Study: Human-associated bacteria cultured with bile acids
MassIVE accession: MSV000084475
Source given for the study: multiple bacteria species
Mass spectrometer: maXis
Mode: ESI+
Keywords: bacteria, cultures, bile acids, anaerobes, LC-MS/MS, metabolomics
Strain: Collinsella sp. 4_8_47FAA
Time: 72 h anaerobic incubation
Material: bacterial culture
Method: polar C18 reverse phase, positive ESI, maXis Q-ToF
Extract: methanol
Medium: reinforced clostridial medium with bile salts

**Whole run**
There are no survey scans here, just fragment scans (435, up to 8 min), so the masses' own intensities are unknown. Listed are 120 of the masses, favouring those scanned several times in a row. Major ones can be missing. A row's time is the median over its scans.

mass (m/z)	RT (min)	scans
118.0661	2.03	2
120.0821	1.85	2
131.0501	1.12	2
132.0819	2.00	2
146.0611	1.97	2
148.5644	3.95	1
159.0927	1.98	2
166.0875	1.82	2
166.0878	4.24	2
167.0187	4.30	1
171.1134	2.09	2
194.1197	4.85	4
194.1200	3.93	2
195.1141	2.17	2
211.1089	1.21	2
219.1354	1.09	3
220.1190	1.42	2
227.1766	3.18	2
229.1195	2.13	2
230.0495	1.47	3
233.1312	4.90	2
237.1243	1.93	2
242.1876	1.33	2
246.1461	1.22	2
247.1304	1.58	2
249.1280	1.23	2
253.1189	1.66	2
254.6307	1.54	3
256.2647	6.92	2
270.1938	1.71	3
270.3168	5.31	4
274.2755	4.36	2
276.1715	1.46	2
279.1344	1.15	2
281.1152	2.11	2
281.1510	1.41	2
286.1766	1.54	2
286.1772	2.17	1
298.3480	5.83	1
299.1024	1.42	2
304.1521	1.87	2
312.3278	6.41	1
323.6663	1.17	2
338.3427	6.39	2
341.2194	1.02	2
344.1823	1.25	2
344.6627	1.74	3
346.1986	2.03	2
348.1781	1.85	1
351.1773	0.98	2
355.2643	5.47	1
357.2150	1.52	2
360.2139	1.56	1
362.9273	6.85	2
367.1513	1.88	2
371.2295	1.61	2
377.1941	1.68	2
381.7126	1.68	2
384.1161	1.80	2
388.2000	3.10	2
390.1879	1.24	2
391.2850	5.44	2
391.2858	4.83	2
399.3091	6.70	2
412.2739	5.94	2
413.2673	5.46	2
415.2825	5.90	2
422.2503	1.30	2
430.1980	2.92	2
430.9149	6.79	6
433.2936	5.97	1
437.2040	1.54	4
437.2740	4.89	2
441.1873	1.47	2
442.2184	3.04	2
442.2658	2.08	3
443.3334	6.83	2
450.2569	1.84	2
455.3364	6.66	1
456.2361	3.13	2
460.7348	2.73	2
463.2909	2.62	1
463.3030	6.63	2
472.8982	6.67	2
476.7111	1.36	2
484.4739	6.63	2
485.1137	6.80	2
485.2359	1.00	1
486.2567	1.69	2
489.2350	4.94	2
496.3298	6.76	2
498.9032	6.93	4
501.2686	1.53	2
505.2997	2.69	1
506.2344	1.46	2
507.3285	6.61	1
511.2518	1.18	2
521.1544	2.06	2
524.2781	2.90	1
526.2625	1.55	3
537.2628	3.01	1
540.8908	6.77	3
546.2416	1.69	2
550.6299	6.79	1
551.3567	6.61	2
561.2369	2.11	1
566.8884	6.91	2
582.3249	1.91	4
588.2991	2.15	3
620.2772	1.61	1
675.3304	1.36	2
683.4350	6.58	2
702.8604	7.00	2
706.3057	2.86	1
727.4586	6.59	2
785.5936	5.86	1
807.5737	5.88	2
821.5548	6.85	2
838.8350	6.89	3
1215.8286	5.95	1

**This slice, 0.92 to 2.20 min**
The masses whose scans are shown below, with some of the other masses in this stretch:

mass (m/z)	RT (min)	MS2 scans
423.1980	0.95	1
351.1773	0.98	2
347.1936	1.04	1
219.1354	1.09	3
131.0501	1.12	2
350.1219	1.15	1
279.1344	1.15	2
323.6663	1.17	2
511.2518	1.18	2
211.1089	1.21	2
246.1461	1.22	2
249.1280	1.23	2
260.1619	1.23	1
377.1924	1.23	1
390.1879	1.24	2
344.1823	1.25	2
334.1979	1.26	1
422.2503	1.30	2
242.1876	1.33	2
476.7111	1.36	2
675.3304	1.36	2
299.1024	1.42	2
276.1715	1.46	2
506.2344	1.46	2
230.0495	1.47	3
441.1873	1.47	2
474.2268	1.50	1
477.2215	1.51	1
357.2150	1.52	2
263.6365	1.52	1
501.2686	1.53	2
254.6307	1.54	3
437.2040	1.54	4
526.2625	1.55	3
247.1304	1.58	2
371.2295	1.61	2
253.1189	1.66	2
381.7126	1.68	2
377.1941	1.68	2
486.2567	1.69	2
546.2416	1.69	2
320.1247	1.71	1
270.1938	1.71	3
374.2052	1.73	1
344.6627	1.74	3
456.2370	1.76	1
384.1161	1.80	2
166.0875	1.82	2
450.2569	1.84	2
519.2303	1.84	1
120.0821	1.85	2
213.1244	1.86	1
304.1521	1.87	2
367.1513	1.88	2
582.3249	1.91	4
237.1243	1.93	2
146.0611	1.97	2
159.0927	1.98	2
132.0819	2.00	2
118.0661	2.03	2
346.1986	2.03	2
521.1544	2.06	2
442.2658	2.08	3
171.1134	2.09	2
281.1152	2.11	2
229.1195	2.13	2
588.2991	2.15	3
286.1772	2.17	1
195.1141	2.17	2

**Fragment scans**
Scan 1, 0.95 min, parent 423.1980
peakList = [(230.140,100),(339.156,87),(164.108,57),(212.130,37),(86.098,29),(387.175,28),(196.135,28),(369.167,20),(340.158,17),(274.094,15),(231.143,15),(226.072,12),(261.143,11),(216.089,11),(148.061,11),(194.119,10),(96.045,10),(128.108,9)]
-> Likely formula C17H30N2O10 ([M+H]+, ion C17H31N2O10+). Likely class: Carboxylic acids and derivatives.
Annotated peaks:
  96.045 C5H6NO+
  148.061 C5H10NO4+
  212.130 C14H16N2+•
  216.089 C12H12N2O2+•
  226.072 C13H10N2O2+•
  230.140 C14H18N2O+•
  261.143 C11H21N2O5+ (loss of C6H10O5)
  274.094 C14H14N2O4+•
  339.156 C16H23N2O6+
  369.167 C17H25N2O7+ (loss of 3 H2O)
  387.175 C17H27N2O8+ (loss of 2 H2O)
Candidates for C17H30N2O10 [M+H]+, with the chance of each:
  N-Fructosyl isoleucylglutamate, CCC(C)C(NCC1(O)OCC(O)C(O)C1O)C(=O)NC(CCC(=O)O)C(=O)O: 0.14
  CC(C)CC(NCC(=O)C(O)C(O)C(O)CO)C(=O)NC(CCC(=O)O)C(=O)O (in silico): 0.10
  other: 0.76

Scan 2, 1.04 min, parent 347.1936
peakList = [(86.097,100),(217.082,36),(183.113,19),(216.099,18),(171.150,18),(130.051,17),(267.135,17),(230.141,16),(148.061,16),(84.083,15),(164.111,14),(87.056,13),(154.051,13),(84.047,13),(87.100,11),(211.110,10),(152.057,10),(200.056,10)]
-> Likely formula C14H26N4O6 ([M+H]+, ion C14H27N4O6+).
Annotated peaks:
  86.097 C5H12N+
  87.056 C3H7N2O+
  130.051 C5H8NO3+
  148.061 C5H10NO4+ (loss of C9H17N3O2)
  171.150 C9H19N2O+ (loss of C5H8N2O5)
  183.113 C9H15N2O2+ (loss of C5H12N2O4)
  200.056 C8H10NO5+ (loss of C6H17N3O)
  211.110 C13H13N3+•
  216.099 C8H14N3O4+ (loss of C6H13NO2)
  217.082 C8H13N2O5+ (loss of C6H14N2O)
  267.135 C13H19N2O4+
Candidates for C14H26N4O6 [M+H]+, with the chance of each:
  Ile-Asn-Thr, CCC(C)C(N)C(=O)NC(CC(N)=O)C(=O)NC(C(=O)O)C(C)O: 0.11
  Leu-Asn-Thr, CC(C)CC(N)C(=O)NC(CC(N)=O)C(=O)NC(C(=O)O)C(C)O: 0.09
  other: 0.80

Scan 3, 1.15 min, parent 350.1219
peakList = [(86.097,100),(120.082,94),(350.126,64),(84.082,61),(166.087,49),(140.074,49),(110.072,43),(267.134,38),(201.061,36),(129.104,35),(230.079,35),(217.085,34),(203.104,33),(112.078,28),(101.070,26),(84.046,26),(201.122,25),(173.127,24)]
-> By mass alone: 166.087 C9H12NO2+, 120.082 C8H10N+, 101.070 C4H9N2O+. Commonly read as 120.082 (phenylalanine immonium), though other structures fit. Formula: undetermined. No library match.

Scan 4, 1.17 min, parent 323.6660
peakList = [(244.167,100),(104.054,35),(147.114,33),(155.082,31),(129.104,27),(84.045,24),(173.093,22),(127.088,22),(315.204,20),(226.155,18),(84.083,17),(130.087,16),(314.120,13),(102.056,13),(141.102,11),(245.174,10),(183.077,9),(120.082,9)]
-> By mass alone: 102.056 C4H8NO2+, 84.045 C4H6NO+. Commonly read as 84.045 (glutamate or glutamine fragment), though other structures fit. Formula: undetermined. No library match.

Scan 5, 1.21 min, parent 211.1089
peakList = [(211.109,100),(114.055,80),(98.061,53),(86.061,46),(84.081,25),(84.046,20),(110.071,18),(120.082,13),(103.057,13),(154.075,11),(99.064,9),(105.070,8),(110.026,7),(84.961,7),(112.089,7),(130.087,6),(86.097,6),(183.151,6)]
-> Composition C10H15N2O3+; not identified further. This scan alone may not settle the call.
Annotated peaks:
  84.081 C5H10N+ (loss of C5H5NO3)
  86.061 C4H8NO+ (loss of C6H7NO2)
  86.097 C5H12N+ (loss of C5H3NO3)
  105.070 C8H9+ (loss of C2H6N2O3)
  114.055 C5H8NO2+ (loss of C5H7NO)
Candidates for C10H14N2O3 [M+H]+, with the chance of each:
  Cyclic-Pro-hyp, O=C1C2CC(O)CN2C(=O)C2CCCN12: 0.12
  other: 0.88

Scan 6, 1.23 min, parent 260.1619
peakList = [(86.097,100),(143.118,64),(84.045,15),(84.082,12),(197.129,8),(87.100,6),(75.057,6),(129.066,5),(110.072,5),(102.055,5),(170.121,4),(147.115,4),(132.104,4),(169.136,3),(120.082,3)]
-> Level 3: related to the [M+H]+ ion of Gly-Ile, CCC(C)C(NC(=O)CN)C(=O)O, with +C3H5NO (+71.0371 Da). So [M+H]+ of C11H21N3O4. The link is tentative.
Annotated peaks:
  84.045 C4H6NO+ (loss of C7H16N2O3)
  86.097 C5H12N+ (loss of C6H10N2O4)
  102.055 C4H8NO2+ (loss of C7H14N2O2)
  110.072 C5H8N3+ (loss of C6H14O4)
  143.118 C7H15N2O+ (loss of C4H7NO3)
  197.129 C10H17N2O2+ (loss of CH5NO2)

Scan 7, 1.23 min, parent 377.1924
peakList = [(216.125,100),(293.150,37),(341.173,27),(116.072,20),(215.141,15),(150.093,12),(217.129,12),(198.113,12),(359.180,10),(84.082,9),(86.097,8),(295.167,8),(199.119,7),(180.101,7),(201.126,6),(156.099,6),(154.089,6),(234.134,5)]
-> Likely formula C16H28N2O8 ([M+H]+, ion C16H29N2O8+). Likely class: Carboxylic acids and derivatives.
Annotated peaks:
  86.097 C5H12N+
  180.101 C10H14NO2+ (loss of C6H15NO6)
  198.113 C10H16NO3+ (loss of C6H13NO5)
  201.126 C14H17O+
  216.125 C13H16N2O+•
  234.134 C10H20NO5+ (loss of C6H9NO3)
  293.150 C15H21N2O4+
  295.167 C15H23N2O4+
  359.180 C16H27N2O7+ (loss of H2O)
Candidates for C16H28N2O8 [M+H]+, with the chance of each:
  CC(C)C(NCC(=O)C(O)C(O)C(O)CO)C(=O)N1CCCC1C(=O)O (in silico): 0.14
  other: 0.86

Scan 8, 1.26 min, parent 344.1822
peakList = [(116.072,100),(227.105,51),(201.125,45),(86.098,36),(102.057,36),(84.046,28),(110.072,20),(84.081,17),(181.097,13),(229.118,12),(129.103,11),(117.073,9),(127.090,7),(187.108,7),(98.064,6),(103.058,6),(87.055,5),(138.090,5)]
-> Composition C15H26N3O6+; not identified further. This scan alone may not settle the call.

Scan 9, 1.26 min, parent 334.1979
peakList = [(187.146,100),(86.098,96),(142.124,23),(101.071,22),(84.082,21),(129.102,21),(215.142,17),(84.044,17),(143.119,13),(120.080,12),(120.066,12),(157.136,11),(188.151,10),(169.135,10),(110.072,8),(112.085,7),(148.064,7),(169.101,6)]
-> Likely formula C14H27N3O6 ([M+H]+, ion C14H28N3O6+).

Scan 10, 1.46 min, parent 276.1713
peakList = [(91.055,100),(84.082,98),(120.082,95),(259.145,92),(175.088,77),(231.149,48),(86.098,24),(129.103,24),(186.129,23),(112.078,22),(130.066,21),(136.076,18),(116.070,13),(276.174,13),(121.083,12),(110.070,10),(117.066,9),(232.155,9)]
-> Composition C15H22N3O2+; not identified further. Likely class: Carboxylic acids and derivatives.
Annotated peaks:
  91.055 C7H7+ (loss of C8H15N3O2)
  116.070 C5H10NO2+ (loss of C10H12N2)
  117.066 C4H9N2O2+ (loss of C11H13N)
  120.082 C8H10N+ (loss of C7H12N2O2)
  130.066 C9H8N+ (loss of C6H14N2O2)
  136.076 C8H10NO+ (loss of C7H12N2O)
  231.149 C14H19N2O+ (loss of CH3NO)
  259.145 C15H19N2O2+ (loss of NH3)
Candidates for C15H21N3O2 [M+H]+, with the chance of each:
  3-(4-aminobutyl)-6-benzylpiperazine-2,5-dione, NCCCCC1NC(=O)C(Cc2ccccc2)NC1=O: 0.41
  other: 0.59

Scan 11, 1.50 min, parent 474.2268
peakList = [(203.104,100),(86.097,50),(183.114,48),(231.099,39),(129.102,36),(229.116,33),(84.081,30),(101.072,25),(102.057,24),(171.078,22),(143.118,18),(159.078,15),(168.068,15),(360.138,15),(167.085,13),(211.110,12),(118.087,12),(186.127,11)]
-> By mass alone: 118.087 C5H12NO2+, 101.072 C4H9N2O+, 84.081 C5H10N+. Commonly read as 84.081 (lysine or pipecolate immonium), though other structures fit. Formula: undetermined. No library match.

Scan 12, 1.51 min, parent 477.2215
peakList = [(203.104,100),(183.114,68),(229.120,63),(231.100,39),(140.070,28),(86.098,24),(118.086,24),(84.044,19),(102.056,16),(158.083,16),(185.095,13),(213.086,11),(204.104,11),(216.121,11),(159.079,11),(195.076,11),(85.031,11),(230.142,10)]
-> Likely magnesium adduct ion: MgC15H39N3O10S+.

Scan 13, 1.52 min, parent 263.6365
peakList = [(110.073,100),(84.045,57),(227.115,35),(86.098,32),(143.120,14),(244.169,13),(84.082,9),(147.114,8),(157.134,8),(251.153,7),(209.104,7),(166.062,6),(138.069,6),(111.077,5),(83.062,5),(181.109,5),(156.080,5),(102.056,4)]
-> Formula: undetermined. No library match.

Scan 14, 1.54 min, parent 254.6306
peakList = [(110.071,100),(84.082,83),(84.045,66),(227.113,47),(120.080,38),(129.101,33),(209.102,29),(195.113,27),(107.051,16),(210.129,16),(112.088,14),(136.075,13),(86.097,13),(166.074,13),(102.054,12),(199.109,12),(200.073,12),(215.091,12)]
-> Formula: undetermined. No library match.

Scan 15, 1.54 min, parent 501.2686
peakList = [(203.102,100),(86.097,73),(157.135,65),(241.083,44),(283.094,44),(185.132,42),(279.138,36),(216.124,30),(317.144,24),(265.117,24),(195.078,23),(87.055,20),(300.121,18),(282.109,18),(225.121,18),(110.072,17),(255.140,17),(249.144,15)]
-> Likely formula C21H36N6O8 ([M+H]+, ion C21H37N6O8+). Likely class: Polypeptides.
Annotated peaks:
  86.097 C5H12N+
  87.055 C3H7N2O+
  185.132 C14H17+
  195.078 C12H9N3+•
  203.102 C8H15N2O4+
  249.144 C10H21N2O5+
  255.140 C6H19N6O5+
  282.109 C12H16N3O5+
  283.094 C12H15N2O6+
  300.121 C14H20O7+•
  317.144 C12H21N4O6+ (loss of C9H16N2O2)
Candidates for C21H36N6O8 [M+H]+, with the chance of each:
  CC(C)CC(NC(=O)C(C)N)C(=O)NC(CC(N)=O)C(=O)N1CCCC1C(=O)NC(CO)C(=O)O (in silico): 0.10
  other: 0.90

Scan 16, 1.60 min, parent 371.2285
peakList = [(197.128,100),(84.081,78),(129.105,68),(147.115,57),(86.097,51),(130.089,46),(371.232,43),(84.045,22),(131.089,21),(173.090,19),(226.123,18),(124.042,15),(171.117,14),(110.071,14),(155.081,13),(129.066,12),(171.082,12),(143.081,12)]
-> Composition C17H31N4O5+; not identified further.
Annotated peaks:
  84.045 C4H6NO+
  84.081 C5H10N+
  86.097 C5H12N+
  110.071 C5H8N3+
  129.066 C5H9N2O2+
  143.081 C6H11N2O2+
  155.081 C7H11N2O2+
  171.117 C13H15+
  197.128 C10H17N2O2+ (loss of C7H14N2O3)
  226.123 C15H16NO+
  371.232 C17H31N4O5+ (precursor)

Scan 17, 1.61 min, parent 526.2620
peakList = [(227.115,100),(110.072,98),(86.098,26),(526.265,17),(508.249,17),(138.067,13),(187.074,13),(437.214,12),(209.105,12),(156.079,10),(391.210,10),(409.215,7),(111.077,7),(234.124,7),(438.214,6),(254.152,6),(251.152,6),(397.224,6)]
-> Likely formula C22H35N7O8 ([M+H]+, ion C22H36N7O8+).
Annotated peaks:
  110.072 C5H8N3+
  138.067 C6H8N3O+
  187.074 C10H9N3O+•
  209.105 C11H15NO3+•
  234.124 C12H16N3O2+
  437.214 C19H29N6O6+ (loss of C3H7NO2)
  508.249 C22H34N7O7+ (loss of H2O)
  526.265 C22H36N7O8+ (precursor)
Candidates for C22H35N7O8 [M+H]+, with the chance of each:
  CCC(C)C(NC(=O)CNC(=O)C(N)CCC(=O)O)C(=O)NC(Cc1cnc[nH]1)C(=O)NC(C)C(=O)O (in silico): 0.14
  CC(C)CC(NC(=O)CNC(=O)C(N)CCC(=O)O)C(=O)NC(Cc1cnc[nH]1)C(=O)NC(C)C(=O)O: 0.08
  other: 0.78

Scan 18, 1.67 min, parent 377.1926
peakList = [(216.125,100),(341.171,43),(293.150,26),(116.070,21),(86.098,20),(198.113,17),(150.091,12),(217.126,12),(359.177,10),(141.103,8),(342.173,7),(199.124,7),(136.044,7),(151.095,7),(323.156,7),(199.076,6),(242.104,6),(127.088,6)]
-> Likely formula C16H28N2O8 ([M+H]+, ion C16H29N2O8+). Likely class: Carboxylic acids and derivatives.
Annotated peaks:
  116.070 C5H10NO2+
  150.091 C9H12NO+
  198.113 C10H16NO3+ (loss of C6H13NO5)
  199.076 C13H11O2+
  199.124 C13H15N2+
  216.125 C13H16N2O+•
  242.104 C11H16NO5+ (loss of C5H13NO3)
  293.150 C15H21N2O4+
  341.171 C16H25N2O6+ (loss of 2 H2O)
Candidates for C16H28N2O8 [M+H]+, with the chance of each:
  CC(C)C(NCC(=O)C(O)C(O)C(O)CO)C(=O)N1CCCC1C(=O)O (in silico): 0.14
  other: 0.86

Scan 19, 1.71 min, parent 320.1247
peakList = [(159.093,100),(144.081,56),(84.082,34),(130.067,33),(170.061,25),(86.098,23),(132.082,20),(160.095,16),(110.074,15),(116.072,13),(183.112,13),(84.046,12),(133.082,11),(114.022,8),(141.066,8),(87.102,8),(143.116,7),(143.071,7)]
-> Composition C15H18N3O5+; not identified further. This scan alone may not settle the call.

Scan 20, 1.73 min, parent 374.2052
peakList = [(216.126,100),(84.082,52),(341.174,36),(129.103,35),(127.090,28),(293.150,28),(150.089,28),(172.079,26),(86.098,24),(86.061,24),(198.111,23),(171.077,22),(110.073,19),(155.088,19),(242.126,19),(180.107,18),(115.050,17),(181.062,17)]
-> By mass alone: 129.103 C6H13N2O+, 115.050 C4H7N2O2+, 86.061 C4H8NO+. Formula: undetermined. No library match.

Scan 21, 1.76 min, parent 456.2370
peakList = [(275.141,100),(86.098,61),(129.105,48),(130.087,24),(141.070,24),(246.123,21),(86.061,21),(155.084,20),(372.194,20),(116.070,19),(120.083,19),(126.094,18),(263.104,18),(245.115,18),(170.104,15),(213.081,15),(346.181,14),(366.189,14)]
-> By mass alone: 141.070 C11H9+, 130.087 C6H12NO2+, 116.070 C5H10NO2+, 86.061 C4H8NO+. Formula: undetermined. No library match.

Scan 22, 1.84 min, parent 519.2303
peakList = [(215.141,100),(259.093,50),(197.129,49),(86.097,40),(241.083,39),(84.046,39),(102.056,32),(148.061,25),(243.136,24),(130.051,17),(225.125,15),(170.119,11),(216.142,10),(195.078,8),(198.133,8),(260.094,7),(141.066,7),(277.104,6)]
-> Likely formula C21H34N4O11 ([M+H]+, ion C21H35N4O11+). Likely class: Polypeptides.
Annotated peaks:
  86.097 C5H12N+
  141.066 C6H9N2O2+
  148.061 C5H10NO4+
  197.129 C10H17N2O2+
  215.141 C13H17N3+•
  225.125 C14H15N3+•
  241.083 C10H13N2O5+
  243.136 C14H17N3O+•
  259.093 C10H15N2O6+
  277.104 C10H17N2O7+
Candidates for C21H34N4O11 [M+H]+, with the chance of each:
  CC(C)CC(NC(=O)C(N)CCC(=O)O)C(=O)NC(CCC(=O)O)C(=O)NC(CCC(=O)O)C(=O)O (in silico): 0.15
  other: 0.85

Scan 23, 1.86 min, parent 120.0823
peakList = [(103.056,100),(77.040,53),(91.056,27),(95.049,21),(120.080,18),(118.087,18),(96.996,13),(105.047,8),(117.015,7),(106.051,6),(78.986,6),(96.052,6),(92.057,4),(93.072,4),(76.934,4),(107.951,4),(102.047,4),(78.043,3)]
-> Losses from the precursor: NH3 to 103.056. Formula: undetermined. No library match.

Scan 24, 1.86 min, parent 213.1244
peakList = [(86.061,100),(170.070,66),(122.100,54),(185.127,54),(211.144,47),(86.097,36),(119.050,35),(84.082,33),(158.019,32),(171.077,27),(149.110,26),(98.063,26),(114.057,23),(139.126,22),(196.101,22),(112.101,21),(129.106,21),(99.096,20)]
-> Losses from the precursor: C3H6 to 171.077, C5H7NO3 to 84.082. By mass alone: 86.097 C5H12N+, 86.061 C4H8NO+. Commonly read as 86.097 (leucine or isoleucine immonium), though other structures fit. Formula: undetermined. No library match.

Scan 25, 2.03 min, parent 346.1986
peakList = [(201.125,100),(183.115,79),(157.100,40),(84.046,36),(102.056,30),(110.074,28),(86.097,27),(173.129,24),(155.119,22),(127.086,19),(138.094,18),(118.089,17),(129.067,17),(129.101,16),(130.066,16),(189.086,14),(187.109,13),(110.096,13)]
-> Tentative composition C15H28N3O6+. This scan alone may not settle the call.

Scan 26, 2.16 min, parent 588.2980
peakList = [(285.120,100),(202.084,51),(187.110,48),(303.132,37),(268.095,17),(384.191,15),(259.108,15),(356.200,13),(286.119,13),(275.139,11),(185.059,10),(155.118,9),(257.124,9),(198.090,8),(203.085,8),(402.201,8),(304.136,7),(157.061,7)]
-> Likely formula C24H41N7O10 ([M+H]+, ion C24H42N7O10+). Likely class: Carboxylic acids and derivatives.
Annotated peaks:
  155.118 C8H15N2O+
  157.061 C6H9N2O3+
  185.059 C12H9O2+
  187.110 C11H13N3+•
  202.084 C8H8N7+
  259.108 C14H15N2O3+
  268.095 C12H10N7O+
  275.139 C15H19N2O3+
  285.120 C11H17N4O5+
  286.119 C15H16N3O3+
  384.191 C21H26N3O4+
  402.201 C21H28N3O5+

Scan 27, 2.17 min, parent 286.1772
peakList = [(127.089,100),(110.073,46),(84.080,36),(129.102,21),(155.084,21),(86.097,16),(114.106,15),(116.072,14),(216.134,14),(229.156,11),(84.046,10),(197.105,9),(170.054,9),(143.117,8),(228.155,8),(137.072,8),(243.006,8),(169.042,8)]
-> Tentative composition C13H24N3O4+.

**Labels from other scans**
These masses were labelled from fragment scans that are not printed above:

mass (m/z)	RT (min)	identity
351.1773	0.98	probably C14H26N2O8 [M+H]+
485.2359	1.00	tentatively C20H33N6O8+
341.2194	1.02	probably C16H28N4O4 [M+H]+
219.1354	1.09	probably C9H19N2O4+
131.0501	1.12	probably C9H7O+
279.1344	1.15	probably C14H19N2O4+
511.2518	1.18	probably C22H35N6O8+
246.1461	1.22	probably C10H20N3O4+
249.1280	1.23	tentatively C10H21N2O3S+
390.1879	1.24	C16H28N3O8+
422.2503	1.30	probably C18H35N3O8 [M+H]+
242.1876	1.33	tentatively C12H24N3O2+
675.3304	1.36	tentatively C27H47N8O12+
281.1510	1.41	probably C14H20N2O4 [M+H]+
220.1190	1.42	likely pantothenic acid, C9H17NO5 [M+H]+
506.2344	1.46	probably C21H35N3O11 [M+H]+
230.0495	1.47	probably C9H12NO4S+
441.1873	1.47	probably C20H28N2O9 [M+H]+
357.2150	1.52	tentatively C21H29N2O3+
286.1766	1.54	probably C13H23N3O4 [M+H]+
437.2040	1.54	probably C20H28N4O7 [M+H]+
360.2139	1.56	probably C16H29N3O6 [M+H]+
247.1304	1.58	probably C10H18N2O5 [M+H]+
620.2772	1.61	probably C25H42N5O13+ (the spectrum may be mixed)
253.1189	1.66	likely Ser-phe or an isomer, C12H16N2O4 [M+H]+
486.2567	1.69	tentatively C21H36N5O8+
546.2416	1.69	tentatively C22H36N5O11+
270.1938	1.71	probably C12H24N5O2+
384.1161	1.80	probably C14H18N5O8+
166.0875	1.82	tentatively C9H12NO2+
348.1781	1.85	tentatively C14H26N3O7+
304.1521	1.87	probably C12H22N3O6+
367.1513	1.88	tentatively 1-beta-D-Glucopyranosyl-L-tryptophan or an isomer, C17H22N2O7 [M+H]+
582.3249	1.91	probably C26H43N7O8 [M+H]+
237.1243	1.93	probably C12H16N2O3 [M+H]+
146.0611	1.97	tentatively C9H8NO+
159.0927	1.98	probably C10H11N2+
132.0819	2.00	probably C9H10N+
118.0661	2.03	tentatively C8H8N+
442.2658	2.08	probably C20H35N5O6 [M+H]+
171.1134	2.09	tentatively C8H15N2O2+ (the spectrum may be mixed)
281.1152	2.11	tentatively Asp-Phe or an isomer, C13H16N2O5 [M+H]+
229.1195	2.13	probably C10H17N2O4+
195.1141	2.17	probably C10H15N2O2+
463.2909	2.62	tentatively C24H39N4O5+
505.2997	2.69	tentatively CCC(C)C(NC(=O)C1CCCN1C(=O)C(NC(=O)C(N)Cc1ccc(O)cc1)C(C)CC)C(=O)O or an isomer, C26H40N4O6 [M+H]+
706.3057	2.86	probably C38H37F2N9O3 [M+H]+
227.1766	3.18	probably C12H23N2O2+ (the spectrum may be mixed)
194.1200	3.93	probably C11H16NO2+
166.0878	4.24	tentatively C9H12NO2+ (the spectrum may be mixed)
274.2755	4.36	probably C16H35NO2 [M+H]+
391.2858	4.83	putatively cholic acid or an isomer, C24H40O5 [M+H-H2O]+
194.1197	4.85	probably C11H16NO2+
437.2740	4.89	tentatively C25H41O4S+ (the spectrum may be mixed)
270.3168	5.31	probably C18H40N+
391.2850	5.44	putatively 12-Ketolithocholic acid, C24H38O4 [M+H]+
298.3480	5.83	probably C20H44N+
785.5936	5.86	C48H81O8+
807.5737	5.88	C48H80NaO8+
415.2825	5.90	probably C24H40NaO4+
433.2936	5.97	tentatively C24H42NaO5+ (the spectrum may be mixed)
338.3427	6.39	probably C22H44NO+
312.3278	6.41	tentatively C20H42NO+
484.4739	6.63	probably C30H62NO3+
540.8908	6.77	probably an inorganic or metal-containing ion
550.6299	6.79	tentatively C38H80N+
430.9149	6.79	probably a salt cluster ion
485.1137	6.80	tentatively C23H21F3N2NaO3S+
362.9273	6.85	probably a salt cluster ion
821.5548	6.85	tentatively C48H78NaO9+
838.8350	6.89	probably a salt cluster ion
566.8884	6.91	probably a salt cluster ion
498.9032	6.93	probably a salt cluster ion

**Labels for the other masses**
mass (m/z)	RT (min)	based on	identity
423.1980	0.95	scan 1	probably C17H30N2O10 [M+H]+
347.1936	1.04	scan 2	probably C14H26N4O6 [M+H]+
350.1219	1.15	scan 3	not assigned
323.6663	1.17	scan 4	not assigned
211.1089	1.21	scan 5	probably C10H15N2O3+
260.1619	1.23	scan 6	probably C11H21N3O4 [M+H]+
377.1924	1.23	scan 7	probably C16H28N2O8 [M+H]+
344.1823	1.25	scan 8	probably C15H26N3O6+
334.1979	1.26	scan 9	probably C14H27N3O6 [M+H]+
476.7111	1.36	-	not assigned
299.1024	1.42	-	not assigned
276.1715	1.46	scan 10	C15H22N3O2+
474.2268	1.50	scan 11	not assigned
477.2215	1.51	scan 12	probably a magnesium adduct ion
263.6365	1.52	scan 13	not assigned
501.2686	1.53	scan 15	probably C21H36N6O8 [M+H]+
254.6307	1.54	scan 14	not assigned
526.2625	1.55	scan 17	probably C22H35N7O8 [M+H]+
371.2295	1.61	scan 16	C17H31N4O5+
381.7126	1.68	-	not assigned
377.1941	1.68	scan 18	probably C16H28N2O8 [M+H]+
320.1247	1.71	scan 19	probably C15H18N3O5+
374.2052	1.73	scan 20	not assigned
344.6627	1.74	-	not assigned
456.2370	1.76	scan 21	not assigned
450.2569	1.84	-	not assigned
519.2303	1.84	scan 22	probably C21H34N4O11 [M+H]+
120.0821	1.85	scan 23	not assigned
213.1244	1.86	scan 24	not assigned
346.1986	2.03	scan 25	tentatively C15H28N3O6+
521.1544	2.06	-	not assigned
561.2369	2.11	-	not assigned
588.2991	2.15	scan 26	probably C24H41N7O10 [M+H]+
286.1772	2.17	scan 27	tentatively C13H24N3O4+
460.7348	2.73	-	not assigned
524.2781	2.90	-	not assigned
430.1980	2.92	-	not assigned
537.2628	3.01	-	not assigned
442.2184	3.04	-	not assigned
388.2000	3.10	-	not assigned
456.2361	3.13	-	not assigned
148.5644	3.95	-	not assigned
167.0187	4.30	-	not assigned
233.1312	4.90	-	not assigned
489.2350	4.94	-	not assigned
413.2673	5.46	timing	probably [M+Na]+ of the molecule that gives 391.2850 (putatively 12-Ketolithocholic acid)
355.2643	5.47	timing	probably [M+H-2H2O]+ of the molecule that gives 391.2850 (putatively 12-Ketolithocholic acid)
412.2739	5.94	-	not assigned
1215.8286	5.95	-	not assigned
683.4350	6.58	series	probably an ethoxylated polymer, in a series 44.026 Da apart in neutral mass
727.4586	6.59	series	probably an ethoxylated polymer, in a series 44.026 Da apart in neutral mass
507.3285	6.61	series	probably an ethoxylated polymer, in a series 44.026 Da apart in neutral mass
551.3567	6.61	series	probably an ethoxylated polymer, in a series 44.026 Da apart in neutral mass
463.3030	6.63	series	probably an ethoxylated polymer, in a series 44.026 Da apart in neutral mass
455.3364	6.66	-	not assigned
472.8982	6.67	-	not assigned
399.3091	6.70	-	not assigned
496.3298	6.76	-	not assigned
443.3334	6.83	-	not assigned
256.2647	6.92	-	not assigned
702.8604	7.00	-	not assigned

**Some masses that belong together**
- At 5.44 min, 3 masses probably come from one molecule, putatively 12-Ketolithocholic acid (C24H38O4): 391.2850 [M+H]+, 413.2673 [M+Na]+ and 355.2643 [M+H-2H2O]+.